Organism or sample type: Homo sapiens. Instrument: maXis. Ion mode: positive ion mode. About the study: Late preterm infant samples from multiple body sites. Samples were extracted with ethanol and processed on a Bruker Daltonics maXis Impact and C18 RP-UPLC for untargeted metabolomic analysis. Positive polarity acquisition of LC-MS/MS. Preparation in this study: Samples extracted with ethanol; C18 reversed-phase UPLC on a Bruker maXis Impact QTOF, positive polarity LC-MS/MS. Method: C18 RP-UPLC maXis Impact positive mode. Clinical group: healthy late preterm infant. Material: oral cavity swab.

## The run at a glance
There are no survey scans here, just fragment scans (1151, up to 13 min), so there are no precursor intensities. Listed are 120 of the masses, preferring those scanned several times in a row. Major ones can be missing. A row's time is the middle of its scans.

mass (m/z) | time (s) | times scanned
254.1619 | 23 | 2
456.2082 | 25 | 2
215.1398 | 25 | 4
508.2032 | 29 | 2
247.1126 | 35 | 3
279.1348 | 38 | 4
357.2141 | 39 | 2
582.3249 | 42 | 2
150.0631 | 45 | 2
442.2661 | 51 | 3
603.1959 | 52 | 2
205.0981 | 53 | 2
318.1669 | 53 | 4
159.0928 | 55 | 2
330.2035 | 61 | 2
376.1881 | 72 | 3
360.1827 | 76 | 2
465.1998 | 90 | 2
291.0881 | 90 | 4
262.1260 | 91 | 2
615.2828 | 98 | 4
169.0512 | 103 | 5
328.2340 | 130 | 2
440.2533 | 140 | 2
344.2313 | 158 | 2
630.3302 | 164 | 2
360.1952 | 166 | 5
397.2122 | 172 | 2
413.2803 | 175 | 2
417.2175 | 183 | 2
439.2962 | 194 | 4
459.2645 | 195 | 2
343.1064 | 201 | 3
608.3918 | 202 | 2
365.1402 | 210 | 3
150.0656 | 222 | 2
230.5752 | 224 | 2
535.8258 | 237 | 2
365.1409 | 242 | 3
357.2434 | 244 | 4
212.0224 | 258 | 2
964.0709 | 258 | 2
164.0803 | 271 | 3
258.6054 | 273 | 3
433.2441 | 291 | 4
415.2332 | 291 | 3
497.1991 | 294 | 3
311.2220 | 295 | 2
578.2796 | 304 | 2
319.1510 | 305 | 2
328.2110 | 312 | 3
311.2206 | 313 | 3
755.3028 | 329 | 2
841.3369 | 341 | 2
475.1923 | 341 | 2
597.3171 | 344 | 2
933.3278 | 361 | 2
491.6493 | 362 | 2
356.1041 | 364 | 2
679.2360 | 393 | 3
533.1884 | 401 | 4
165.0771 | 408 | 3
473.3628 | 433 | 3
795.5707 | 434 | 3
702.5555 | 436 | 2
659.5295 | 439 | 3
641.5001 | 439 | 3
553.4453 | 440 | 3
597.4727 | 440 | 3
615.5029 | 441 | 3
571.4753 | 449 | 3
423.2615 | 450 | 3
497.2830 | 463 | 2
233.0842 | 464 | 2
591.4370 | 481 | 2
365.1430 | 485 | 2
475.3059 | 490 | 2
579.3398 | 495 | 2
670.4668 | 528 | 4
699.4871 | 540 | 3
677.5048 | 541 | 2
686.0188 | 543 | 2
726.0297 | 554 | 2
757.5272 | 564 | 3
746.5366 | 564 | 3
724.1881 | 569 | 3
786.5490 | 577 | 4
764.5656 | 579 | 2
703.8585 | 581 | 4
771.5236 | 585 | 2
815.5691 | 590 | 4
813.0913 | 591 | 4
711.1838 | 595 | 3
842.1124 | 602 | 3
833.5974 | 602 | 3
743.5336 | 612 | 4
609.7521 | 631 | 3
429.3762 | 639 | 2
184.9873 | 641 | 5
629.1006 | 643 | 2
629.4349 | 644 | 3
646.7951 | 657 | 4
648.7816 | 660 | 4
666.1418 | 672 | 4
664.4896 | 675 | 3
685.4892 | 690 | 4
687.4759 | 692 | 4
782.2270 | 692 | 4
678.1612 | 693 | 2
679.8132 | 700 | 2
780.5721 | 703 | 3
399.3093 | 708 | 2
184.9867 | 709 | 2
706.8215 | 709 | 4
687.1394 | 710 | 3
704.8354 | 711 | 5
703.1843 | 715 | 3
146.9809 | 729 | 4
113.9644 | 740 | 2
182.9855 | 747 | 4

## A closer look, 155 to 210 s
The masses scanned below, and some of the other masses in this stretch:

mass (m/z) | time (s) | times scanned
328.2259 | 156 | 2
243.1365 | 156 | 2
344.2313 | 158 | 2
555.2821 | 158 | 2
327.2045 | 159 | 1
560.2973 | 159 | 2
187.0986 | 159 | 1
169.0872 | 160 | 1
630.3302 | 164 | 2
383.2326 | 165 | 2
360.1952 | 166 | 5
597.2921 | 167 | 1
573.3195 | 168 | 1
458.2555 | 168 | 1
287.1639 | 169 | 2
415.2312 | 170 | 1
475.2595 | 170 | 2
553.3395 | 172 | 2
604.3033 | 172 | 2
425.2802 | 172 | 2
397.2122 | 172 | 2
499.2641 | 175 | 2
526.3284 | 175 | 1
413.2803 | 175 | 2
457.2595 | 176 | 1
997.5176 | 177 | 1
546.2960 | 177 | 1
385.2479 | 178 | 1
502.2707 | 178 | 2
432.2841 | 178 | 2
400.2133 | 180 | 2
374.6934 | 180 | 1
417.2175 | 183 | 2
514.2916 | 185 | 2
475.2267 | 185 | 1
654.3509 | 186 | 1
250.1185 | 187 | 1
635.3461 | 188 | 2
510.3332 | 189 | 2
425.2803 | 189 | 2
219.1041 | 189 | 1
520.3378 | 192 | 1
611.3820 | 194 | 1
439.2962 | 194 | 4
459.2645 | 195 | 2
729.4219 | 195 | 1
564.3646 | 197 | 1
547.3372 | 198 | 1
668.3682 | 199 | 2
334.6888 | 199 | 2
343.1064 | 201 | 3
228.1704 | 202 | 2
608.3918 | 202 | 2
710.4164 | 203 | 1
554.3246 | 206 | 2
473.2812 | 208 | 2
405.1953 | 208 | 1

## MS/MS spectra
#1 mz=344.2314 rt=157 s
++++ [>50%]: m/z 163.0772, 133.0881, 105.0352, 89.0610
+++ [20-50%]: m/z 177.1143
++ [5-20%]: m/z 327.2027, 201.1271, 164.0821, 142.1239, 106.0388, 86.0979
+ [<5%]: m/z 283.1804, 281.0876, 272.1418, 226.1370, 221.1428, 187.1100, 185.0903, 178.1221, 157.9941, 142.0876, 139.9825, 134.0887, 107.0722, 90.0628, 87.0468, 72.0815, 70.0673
[M+NH4]+ of C14H30O8, probably heptaethylene glycol, OCCOCCOCCOCCOCCOCCOCCO. Class: Organooxygen compounds.
Peaks:
327.2027 C14H31O8+
177.1143 C8H17O4+ (*CCOCCOCCOCCO)
163.0772 C10H11O2+
133.0881 C6H13O3+ (*CCOCCOCCO)
107.0722 C4H11O3+ (*OCCOCCO)
105.0352 C7H5O+
89.0610 C4H9O2+ (*CCOCCO)
Chance of each structure for C14H30O8 [M+NH4]+:
heptaethylene glycol, OCCOCCOCCOCCOCCOCCOCCO, p=0.87
none of these, p=0.13

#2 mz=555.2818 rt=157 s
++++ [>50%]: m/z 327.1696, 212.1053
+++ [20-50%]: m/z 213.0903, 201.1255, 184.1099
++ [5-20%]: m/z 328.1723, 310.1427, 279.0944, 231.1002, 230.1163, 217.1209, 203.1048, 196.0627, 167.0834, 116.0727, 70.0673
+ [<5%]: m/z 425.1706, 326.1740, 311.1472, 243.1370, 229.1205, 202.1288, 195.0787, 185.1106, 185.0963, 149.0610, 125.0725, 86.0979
Ion C24H39N6O9+, likely [M+H]+ of C24H38N6O9; structure open.
Peaks:
310.1427 C14H20N3O5+
230.1163 C9H16N3O4+
212.1053 C9H14N3O3+
201.1255 C9H17N2O3+
195.0787 C9H11N2O3+
184.1099 C8H14N3O2+
167.0834 C8H11N2O2+
116.0727 C5H10NO2+
70.0673 C4H8N+
Chance of each structure for C24H38N6O9 [M+H]+:
CCC(C)C(NC(=O)C(N)CC(=O)O)C(=O)N1CCCC1C(=O)NC(CC(N)=O)C(=O)N1CCCC1C(=O)O (in silico), p=0.07
CC(C)CC(NC(=O)C(N)CC(=O)O)C(=O)N1CCCC1C(=O)NC(CC(N)=O)C(=O)N1CCCC1C(=O)O (in silico), p=0.03
none of these, p=0.90

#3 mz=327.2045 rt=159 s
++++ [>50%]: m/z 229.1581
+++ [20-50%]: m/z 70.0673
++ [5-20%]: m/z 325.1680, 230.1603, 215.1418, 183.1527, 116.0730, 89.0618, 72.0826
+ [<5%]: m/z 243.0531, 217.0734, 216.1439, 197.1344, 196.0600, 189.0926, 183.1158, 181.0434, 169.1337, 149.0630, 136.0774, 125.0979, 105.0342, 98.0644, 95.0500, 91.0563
Best ion formula, uncertain: C14H31O8+. This scan alone may not settle the call. Some main peaks are unassigned, so the spectrum may be mixed.

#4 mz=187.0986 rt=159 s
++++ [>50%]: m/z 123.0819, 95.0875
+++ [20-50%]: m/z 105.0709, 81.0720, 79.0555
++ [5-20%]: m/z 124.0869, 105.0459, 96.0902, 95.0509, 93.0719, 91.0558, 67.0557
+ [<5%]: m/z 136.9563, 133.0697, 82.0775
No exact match. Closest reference: Azelaic acid, O=C(O)CCCCCCCC(=O)O ([M+H]+ 189.1121), shifted by -2.0157 (-H2). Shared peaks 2, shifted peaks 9. Likely C9H14O4, observed as [M+H]+. Reads as two fewer hydrogens (one more ring or double bond). Treat the relationship as a lead only.
Peaks:
123.0819 C8H11O+
105.0709 C8H9+
95.0875 C7H11+
93.0719 C7H9+
91.0558 C7H7+
81.0720 C6H9+
79.0555 C6H7+
67.0557 C5H7+

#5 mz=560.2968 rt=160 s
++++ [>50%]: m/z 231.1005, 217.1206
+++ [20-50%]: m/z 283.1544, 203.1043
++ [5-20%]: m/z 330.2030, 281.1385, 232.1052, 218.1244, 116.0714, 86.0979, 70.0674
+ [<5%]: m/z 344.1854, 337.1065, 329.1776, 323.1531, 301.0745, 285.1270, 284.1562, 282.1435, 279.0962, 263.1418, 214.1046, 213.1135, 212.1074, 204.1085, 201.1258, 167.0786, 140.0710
Ion C24H42N5O10+, likely [M+H]+ of C24H41N5O10; structure open.
Peaks:
344.1854 C15H26N3O6+
263.1418 C14H19N2O3+
231.1005 C9H15N2O5+
217.1206 C9H17N2O4+
212.1074 C14H14NO+
203.1043 C8H15N2O4+
116.0714 C5H10NO2+
86.0979 C5H12N+
Chance of each structure for C24H41N5O10 [M+H]+:
CCC(C)C(NC(=O)C(CCC(=O)O)NC(=O)C(N)C(C)O)C(=O)N1CCCC1C(=O)NC(C(=O)O)C(C)O (in silico), p=0.12
CC(C)CC(NC(=O)C(CCC(=O)O)NC(=O)C(N)C(C)O)C(=O)N1CCCC1C(=O)NC(C(=O)O)C(C)O (in silico), p=0.07
none of these, p=0.81

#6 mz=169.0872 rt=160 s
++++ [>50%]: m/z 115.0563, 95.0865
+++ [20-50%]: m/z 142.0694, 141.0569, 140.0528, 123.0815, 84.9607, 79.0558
Composition C9H13O3+; not identified further. Another ion of the same compound would help confirm this.
Peaks:
141.0569 C7H9O3+
123.0815 C8H11O+
115.0563 C9H7+
95.0865 C7H11+
79.0558 C6H7+

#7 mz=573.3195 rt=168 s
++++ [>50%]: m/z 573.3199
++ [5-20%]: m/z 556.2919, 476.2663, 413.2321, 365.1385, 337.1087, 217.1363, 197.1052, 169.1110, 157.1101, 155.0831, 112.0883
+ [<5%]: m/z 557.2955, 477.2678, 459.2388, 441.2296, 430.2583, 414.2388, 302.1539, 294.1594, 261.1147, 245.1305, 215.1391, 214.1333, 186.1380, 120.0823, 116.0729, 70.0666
[M+H]+ of C27H40N8O6; a weak lead is NC(N)=NCCCC(N)C(=O)NCC(=O)N1CCCC1C(=O)NC(Cc1ccccc1)C(=O)N1CCCC1C(=O)O or something close to it.
Peaks:
573.3199 C27H41N8O6+ (precursor)
556.2919 C27H38N7O6+
476.2663 C22H34N7O5+
459.2388 C22H31N6O5+
337.1087 C20H17O5+
245.1305 C14H17N2O2+
217.1363 C13H17N2O+
157.1101 C6H13N4O+
155.0831 C7H11N2O2+
120.0823 C8H10N+
116.0729 C5H10NO2+
112.0883 C5H10N3+
70.0666 C4H8N+
Chance of each structure for C27H40N8O6 [M+H]+:
NC(N)=NCCCC(N)C(=O)NCC(=O)N1CCCC1C(=O)NC(Cc1ccccc1)C(=O)N1CCCC1C(=O)O, p=0.13
none of these, p=0.87

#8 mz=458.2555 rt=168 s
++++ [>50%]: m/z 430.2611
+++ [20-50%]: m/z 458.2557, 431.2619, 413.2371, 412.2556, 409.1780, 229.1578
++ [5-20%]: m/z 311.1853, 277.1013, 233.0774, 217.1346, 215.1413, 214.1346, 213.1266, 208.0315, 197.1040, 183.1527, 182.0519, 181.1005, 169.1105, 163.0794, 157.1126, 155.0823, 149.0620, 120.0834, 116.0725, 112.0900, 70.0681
Best ion formula, uncertain: C22H32N7O4+.
Peaks:
458.2557 C22H32N7O4+ (precursor)
430.2611 C21H32N7O3+
311.1853 C13H23N6O3+
233.0774 C9H9N6O2+
217.1346 C13H17N2O+
215.1413 C10H19N2O3+
214.1346 C13H16N3+
197.1040 C8H13N4O2+
181.1005 C14H13+
169.1105 C7H13N4O+
155.0823 C7H11N2O2+
149.0620 C9H9O2+
116.0725 C5H10NO2+
Chance of each structure for C22H31N7O4 [M+H]+:
N=C(N)NCCCC1NC(=O)CNC(=O)C2CCCN2C(=O)C(Cc2ccccc2)NC1=O (in silico), p=0.08
N=C(N)NCCCC1NC(=O)C2CCCN2C(=O)C(Cc2ccccc2)NC(=O)CNC1=O (in silico), p=0.04
none of these, p=0.88

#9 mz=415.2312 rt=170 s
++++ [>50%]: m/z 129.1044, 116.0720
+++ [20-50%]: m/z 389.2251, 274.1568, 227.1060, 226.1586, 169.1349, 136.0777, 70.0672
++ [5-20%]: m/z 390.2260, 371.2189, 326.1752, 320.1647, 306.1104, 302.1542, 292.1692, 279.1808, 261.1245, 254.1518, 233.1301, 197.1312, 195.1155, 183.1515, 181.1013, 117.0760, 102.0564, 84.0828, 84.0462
Low-mass fragments fit 129.1044 C6H13N2O+, 116.0720 C5H10NO2+, 102.0564 C4H8NO2+, 84.0828 C5H10N+, 84.0462 C4H6NO+, 70.0672 C4H8N+. Commonly read as 70.0672 (proline immonium), though other structures fit.

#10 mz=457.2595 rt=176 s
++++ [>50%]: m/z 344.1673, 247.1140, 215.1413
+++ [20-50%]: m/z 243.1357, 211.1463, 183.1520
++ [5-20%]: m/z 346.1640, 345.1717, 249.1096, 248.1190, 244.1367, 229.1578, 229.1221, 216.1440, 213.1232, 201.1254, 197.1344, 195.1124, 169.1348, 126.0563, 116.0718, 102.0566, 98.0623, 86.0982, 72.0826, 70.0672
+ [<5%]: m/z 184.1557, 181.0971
Low-mass fragments fit 116.0718 C5H10NO2+, 102.0566 C4H8NO2+, 98.0623 C5H8NO+, 86.0982 C5H12N+, 72.0826 C4H10N+, 70.0672 C4H8N+. Commonly read as 86.0982 (leucine or isoleucine immonium), 70.0672 (proline immonium), though other structures fit.

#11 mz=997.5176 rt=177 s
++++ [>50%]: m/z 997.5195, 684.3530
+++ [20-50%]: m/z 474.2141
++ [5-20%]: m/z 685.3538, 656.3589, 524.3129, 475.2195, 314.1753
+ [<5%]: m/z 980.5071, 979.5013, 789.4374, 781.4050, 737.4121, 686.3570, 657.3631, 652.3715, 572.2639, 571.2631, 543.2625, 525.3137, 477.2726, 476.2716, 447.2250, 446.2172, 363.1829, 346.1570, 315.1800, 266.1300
Ion C46H69N12O13+, likely [M+H]+ of C46H68N12O13; structure open.
Chance of each structure for C46H68N12O13 [M+H]+:
CC(C)CC(NC(=O)C1CCCN1C(=O)C(CCC(N)=O)NC(=O)C(Cc1cnc[nH]1)NC(=O)C1CCCN1C(=O)C1CCC(=O)N1)C(=O)N1CCCC1C(=O)N1CCCC1C(=O)NC(C(=O)O)C(C)O (in silico), p=0.08
CCC(C)C(NC(=O)C1CCCN1C(=O)C(CCC(N)=O)NC(=O)C(Cc1cnc[nH]1)NC(=O)C1CCCN1C(=O)C1CCC(=O)N1)C(=O)N1CCCC1C(=O)N1CCCC1C(=O)NC(C(=O)O)C(C)O (in silico), p=0.03
none of these, p=0.89

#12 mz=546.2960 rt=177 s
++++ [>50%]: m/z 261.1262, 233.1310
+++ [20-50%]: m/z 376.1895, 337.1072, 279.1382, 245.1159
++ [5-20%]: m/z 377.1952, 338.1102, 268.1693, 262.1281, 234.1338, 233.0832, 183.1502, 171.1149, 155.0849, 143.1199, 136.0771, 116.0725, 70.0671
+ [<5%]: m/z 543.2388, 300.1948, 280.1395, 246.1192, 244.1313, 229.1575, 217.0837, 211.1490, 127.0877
[M+H]+ of C27H39N5O7; a weak lead is CC(N)C(=O)NC(C(=O)N1CCCC1C(=O)NC(Cc1ccc(O)cc1)C(=O)N1CCCC1C(=O)O)C(C)C or something close to it.
Peaks:
337.1072 C15H17N2O7+
261.1262 C14H17N2O3+
245.1159 C10H17N2O5+
233.1310 C13H17N2O2+
183.1502 C10H19N2O+
171.1149 C8H15N2O2+
143.1199 C7H15N2O+
136.0771 C8H10NO+
127.0877 C6H11N2O+
116.0725 C5H10NO2+
70.0671 C4H8N+

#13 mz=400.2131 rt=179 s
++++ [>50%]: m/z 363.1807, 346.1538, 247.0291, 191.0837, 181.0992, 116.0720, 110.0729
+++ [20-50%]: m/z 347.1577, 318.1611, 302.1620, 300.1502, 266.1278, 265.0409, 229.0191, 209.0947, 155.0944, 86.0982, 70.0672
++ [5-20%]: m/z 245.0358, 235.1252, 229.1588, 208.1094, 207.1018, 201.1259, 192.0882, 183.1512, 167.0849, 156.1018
Low-mass fragments fit 116.0720 C5H10NO2+, 86.0982 C5H12N+, 70.0672 C4H8N+. Commonly read as 86.0982 (leucine or isoleucine immonium), 70.0672 (proline immonium), though other structures fit.

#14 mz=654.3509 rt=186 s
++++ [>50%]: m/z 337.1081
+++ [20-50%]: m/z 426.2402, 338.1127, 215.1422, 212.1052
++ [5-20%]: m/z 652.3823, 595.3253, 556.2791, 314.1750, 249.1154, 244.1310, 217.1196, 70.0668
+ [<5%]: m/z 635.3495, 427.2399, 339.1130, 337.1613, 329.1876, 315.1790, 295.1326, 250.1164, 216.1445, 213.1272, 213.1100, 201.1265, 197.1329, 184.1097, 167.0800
Best ion formula, uncertain: C34H48N5O8+. This spectrum alone may not be enough to confirm it.
Peaks:
244.1310 C10H18N3O4+
217.1196 C9H17N2O4+
215.1422 C10H19N2O3+
212.1052 C9H14N3O3+
184.1097 C8H14N3O2+
70.0668 C4H8N+
Chance of each structure for C34H47N5O8 [M+H]+:
CC(C)CC(NC(=O)C1CCCN1C(=O)C(NC(=O)C(Cc1ccc(O)cc1)NC(=O)C(N)Cc1ccc(O)cc1)C(C)C)C(=O)O, p=0.20
CCC(C)C(NC(=O)C1CCCN1C(=O)C(NC(=O)C(Cc1ccc(O)cc1)NC(=O)C(N)Cc1ccc(O)cc1)C(C)C)C(=O)O (in silico), p=0.05
none of these, p=0.75

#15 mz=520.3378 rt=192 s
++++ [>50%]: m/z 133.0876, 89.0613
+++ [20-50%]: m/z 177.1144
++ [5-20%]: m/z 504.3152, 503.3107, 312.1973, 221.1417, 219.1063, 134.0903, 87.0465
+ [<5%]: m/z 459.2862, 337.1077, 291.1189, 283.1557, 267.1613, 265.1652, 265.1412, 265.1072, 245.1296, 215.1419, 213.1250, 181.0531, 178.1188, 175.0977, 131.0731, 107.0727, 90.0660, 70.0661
[M+NH4]+ of C22H46O12, probably undecaethylene glycol, OCCOCCOCCOCCOCCOCCOCCOCCOCCOCCOCCO. Class: Organooxygen compounds.
Peaks:
503.3107 C22H47O12+
221.1417 C10H21O5+ (*CCOCCOCCOCCOCCO)
177.1144 C8H17O4+ (*CCOCCOCCOCCO)
133.0876 C6H13O3+ (*CCOCCOCCO)
89.0613 C4H9O2+ (*CCOCCO)
Chance of each structure for C22H46O12 [M+NH4]+:
undecaethylene glycol, OCCOCCOCCOCCOCCOCCOCCOCCOCCOCCOCCO, p=0.83
none of these, p=0.17

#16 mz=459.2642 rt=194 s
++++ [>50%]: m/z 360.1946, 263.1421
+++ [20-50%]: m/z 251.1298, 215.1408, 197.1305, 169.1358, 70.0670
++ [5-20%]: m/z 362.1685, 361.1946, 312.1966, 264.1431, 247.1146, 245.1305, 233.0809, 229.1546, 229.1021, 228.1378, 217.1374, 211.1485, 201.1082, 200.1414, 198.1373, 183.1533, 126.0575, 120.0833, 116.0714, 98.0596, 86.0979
Best ion formula, uncertain: C24H35N4O5+. This spectrum alone may not be enough to confirm it.
Peaks:
361.1946 C23H25N2O2+
360.1946 C19H26N3O4+
247.1146 C18H15O+
245.1305 C14H17N2O2+
229.1546 C11H21N2O3+
229.1021 C18H13+
215.1408 C10H19N2O3+
211.1485 C16H19+
200.1414 C9H18N3O2+
197.1305 C10H17N2O2+
169.1358 C9H17N2O+
126.0575 C6H8NO2+
120.0833 C8H10N+
116.0714 C5H10NO2+
86.0979 C5H12N+
70.0670 C4H8N+
Chance of each structure for C24H34N4O5 [M+H]+:
CC(C)C(N)C(=O)N1CCCC1C(=O)N1CCCC1C(=O)NC(Cc1ccccc1)C(=O)O (in silico), p=0.10
none of these, p=0.90

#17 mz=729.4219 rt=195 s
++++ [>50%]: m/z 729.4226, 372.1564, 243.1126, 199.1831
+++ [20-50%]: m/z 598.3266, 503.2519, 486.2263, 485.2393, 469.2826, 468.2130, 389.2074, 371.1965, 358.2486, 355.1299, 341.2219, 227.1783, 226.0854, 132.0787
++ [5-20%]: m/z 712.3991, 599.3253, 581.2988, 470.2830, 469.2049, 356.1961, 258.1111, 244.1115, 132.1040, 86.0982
Losses from the precursor: NH3 to 712.3991. Low-mass fragments fit 86.0982 C5H12N+. Commonly read as 86.0982 (leucine or isoleucine immonium), though other structures fit.

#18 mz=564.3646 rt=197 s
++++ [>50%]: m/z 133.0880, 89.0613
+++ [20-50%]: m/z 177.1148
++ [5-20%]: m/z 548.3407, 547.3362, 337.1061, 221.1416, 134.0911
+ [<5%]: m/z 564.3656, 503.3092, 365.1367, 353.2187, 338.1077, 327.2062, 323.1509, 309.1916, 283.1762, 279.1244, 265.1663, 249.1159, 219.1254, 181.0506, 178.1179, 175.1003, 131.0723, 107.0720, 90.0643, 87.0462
Best structure, with high confidence: dodecaethylene glycol, OCCOCCOCCOCCOCCOCCOCCOCCOCCOCCOCCOCCO (C24H50O13, [M+NH4]+).
Peaks:
564.3656 C24H54NO13+ (precursor)
547.3362 C24H51O13+
221.1416 C10H21O5+ (*CCOCCOCCOCCOCCO)
177.1148 C8H17O4+ (*CCOCCOCCOCCO)
133.0880 C6H13O3+ (*CCOCCOCCO)
131.0723 C6H11O3+
89.0613 C4H9O2+ (*CCOCCO)
87.0462 C4H7O2+
Chance of each structure for C24H50O13 [M+NH4]+:
dodecaethylene glycol, OCCOCCOCCOCCOCCOCCOCCOCCOCCOCCOCCOCCO, p=0.94
none of these, p=0.06

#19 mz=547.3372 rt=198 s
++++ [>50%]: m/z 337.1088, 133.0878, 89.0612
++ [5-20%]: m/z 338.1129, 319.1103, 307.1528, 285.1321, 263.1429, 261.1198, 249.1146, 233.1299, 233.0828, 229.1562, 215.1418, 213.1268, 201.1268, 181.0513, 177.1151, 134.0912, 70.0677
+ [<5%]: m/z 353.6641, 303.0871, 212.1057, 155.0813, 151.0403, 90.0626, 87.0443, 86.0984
Appears at about the same time as scan 18, and together they fit one molecule, C24H50O13, as [M+NH4]+ there and [M+H]+ here. That would make the ion C24H51O13+.
Peaks:
263.1429 C19H19O+
249.1146 C14H17O4+
233.0828 C13H13O4+
213.1268 C15H17O+
201.1268 C14H17O+
181.0513 C9H9O4+
177.1151 C8H17O4+
151.0403 C8H7O3+
133.0878 C6H13O3+
89.0612 C4H9O2+
87.0443 C4H7O2+

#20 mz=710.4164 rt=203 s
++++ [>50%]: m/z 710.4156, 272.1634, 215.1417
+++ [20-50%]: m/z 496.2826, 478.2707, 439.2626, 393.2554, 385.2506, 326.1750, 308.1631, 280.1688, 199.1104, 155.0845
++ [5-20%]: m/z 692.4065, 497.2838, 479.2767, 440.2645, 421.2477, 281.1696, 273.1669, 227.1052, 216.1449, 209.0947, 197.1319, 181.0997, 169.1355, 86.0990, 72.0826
[M+H]+ of C33H55N7O10; a weak lead is CC(C)CC(NC(=O)C(NC(=O)C1CCCN1C(=O)C(N)CCC(=O)O)C(C)C)C(=O)NCC(=O)N1CCCC1C(=O)NC(C(=O)O)C(C)C or something close to it.
Peaks:
710.4156 C33H56N7O10+ (precursor)
692.4065 C33H54N7O9+
496.2826 C23H38N5O7+
215.1417 C10H19N2O3+
209.0947 C10H13N2O3+
199.1104 C9H15N2O3+
181.0997 C9H13N2O2+
169.1355 C9H17N2O+
72.0826 C4H10N+

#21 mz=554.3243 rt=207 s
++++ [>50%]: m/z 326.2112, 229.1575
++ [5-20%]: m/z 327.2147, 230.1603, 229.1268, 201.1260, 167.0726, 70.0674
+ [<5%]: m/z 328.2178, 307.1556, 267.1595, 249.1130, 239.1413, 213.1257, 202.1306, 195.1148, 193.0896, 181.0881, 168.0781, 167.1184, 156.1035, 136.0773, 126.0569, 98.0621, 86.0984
Ion C26H44N5O8+, likely [M+H]+ of C26H43N5O8; structure open.
Peaks:
229.1575 C11H21N2O3+
201.1260 C9H17N2O3+
195.1148 C10H15N2O2+
181.0881 C10H13O3+
167.0726 C9H11O3+
Chance of each structure for C26H43N5O8 [M+H]+:
CCC(C)C(NC(=O)C1CCCN1C(=O)C1CCCN1C(=O)C(NC(=O)C(N)CC(=O)O)C(C)CC)C(=O)O (in silico), p=0.08
CCC(C)C(NC(=O)C(N)CC(=O)O)C(=O)N1CCCC1C(=O)N1CCCC1C(=O)NC(CC(C)C)C(=O)O (in silico), p=0.03
none of these, p=0.89

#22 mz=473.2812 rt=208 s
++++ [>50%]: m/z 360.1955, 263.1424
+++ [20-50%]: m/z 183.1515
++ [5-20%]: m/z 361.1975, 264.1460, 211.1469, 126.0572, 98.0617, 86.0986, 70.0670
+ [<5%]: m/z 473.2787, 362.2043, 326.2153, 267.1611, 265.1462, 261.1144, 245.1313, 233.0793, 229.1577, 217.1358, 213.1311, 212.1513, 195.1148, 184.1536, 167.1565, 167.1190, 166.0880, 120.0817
Ion C25H37N4O5+, likely [M+H]+ of C25H36N4O5; structure open.
Peaks:
473.2787 C25H37N4O5+ (precursor)
211.1469 C11H19N2O2+
183.1515 C10H19N2O+
126.0572 C6H8NO2+
98.0617 C5H8NO+
86.0986 C5H12N+
70.0670 C4H8N+
Chance of each structure for C25H36N4O5 [M+H]+:
CCC(C)C(N)C(=O)N1CCCC1C(=O)N1CCCC1C(=O)NC(Cc1ccccc1)C(=O)O (in silico), p=0.06
CC(C)CC(N)C(=O)N1CCCC1C(=O)N1CCCC1C(=O)NC(Cc1ccccc1)C(=O)O (in silico), p=0.05
none of these, p=0.89

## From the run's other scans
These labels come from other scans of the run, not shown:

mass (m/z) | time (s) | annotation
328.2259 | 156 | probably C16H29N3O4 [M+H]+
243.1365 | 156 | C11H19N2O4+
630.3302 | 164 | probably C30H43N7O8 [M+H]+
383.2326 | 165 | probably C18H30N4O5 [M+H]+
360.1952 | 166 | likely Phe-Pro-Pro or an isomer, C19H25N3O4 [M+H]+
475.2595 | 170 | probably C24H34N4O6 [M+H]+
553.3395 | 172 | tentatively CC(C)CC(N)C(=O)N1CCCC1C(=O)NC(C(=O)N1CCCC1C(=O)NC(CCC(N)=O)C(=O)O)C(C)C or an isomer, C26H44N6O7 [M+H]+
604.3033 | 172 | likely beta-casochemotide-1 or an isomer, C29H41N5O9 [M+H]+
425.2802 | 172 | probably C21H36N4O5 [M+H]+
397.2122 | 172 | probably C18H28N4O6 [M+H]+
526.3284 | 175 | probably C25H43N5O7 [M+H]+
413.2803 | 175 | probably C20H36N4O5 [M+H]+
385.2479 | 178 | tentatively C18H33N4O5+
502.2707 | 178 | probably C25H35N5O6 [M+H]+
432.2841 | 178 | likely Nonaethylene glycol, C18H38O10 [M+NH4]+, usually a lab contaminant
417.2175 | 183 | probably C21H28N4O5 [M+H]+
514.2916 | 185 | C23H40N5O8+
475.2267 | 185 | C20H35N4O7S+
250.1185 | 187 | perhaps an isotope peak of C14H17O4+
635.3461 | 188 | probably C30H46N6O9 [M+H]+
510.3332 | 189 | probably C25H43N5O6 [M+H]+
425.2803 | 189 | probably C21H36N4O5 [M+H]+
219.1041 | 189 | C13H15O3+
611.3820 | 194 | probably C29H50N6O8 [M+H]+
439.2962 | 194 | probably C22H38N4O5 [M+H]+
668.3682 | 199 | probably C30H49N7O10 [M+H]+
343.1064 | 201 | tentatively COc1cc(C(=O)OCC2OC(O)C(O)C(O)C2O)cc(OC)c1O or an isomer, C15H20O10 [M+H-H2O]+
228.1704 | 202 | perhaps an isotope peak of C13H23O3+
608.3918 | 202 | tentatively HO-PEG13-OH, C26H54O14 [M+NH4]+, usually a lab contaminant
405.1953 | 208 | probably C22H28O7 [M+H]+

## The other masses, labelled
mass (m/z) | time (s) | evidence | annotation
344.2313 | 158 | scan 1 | likely heptaethylene glycol, C14H30O8 [M+NH4]+, usually a lab contaminant
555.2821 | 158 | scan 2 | probably C24H38N6O9 [M+H]+
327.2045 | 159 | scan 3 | tentatively C14H31O8+ (the spectrum may be mixed)
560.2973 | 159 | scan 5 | probably C24H41N5O10 [M+H]+
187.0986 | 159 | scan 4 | probably C9H14O4 [M+H]+
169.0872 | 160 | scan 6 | probably C9H13O3+
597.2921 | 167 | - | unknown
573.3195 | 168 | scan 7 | tentatively NC(N)=NCCCC(N)C(=O)NCC(=O)N1CCCC1C(=O)NC(Cc1ccccc1)C(=O)N1CCCC1C(=O)O or an isomer, C27H40N8O6 [M+H]+
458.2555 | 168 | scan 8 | tentatively C22H32N7O4+
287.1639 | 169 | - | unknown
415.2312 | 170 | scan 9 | unknown
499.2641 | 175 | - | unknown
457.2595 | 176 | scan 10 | unknown
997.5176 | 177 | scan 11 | probably C46H68N12O13 [M+H]+
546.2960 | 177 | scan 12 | tentatively CC(N)C(=O)NC(C(=O)N1CCCC1C(=O)NC(Cc1ccc(O)cc1)C(=O)N1CCCC1C(=O)O)C(C)C or an isomer, C27H39N5O7 [M+H]+
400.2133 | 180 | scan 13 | unknown
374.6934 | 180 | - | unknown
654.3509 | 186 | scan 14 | tentatively C34H48N5O8+
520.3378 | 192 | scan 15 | likely undecaethylene glycol, C22H46O12 [M+NH4]+, usually a lab contaminant
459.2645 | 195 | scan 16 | tentatively C24H35N4O5+
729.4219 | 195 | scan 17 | unknown
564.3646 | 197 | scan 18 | dodecaethylene glycol, C24H50O13 [M+NH4]+, usually a lab contaminant
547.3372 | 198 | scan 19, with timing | probably [M+H]+ of the molecule that gives 564.3646 (dodecaethylene glycol), usually a lab contaminant
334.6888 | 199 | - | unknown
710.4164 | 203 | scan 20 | tentatively CC(C)CC(NC(=O)C(NC(=O)C1CCCN1C(=O)C(N)CCC(=O)O)C(C)C)C(=O)NCC(=O)N1CCCC1C(=O)NC(C(=O)O)C(C)C or an isomer, C33H55N7O10 [M+H]+
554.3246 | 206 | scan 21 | probably C26H43N5O8 [M+H]+
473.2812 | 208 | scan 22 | probably C25H36N4O5 [M+H]+

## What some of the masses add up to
- At 197 s, 2 masses probably come from one molecule, dodecaethylene glycol (C24H50O13), usually a lab contaminant: 564.3646 [M+NH4]+ and 547.3372 [M+H]+.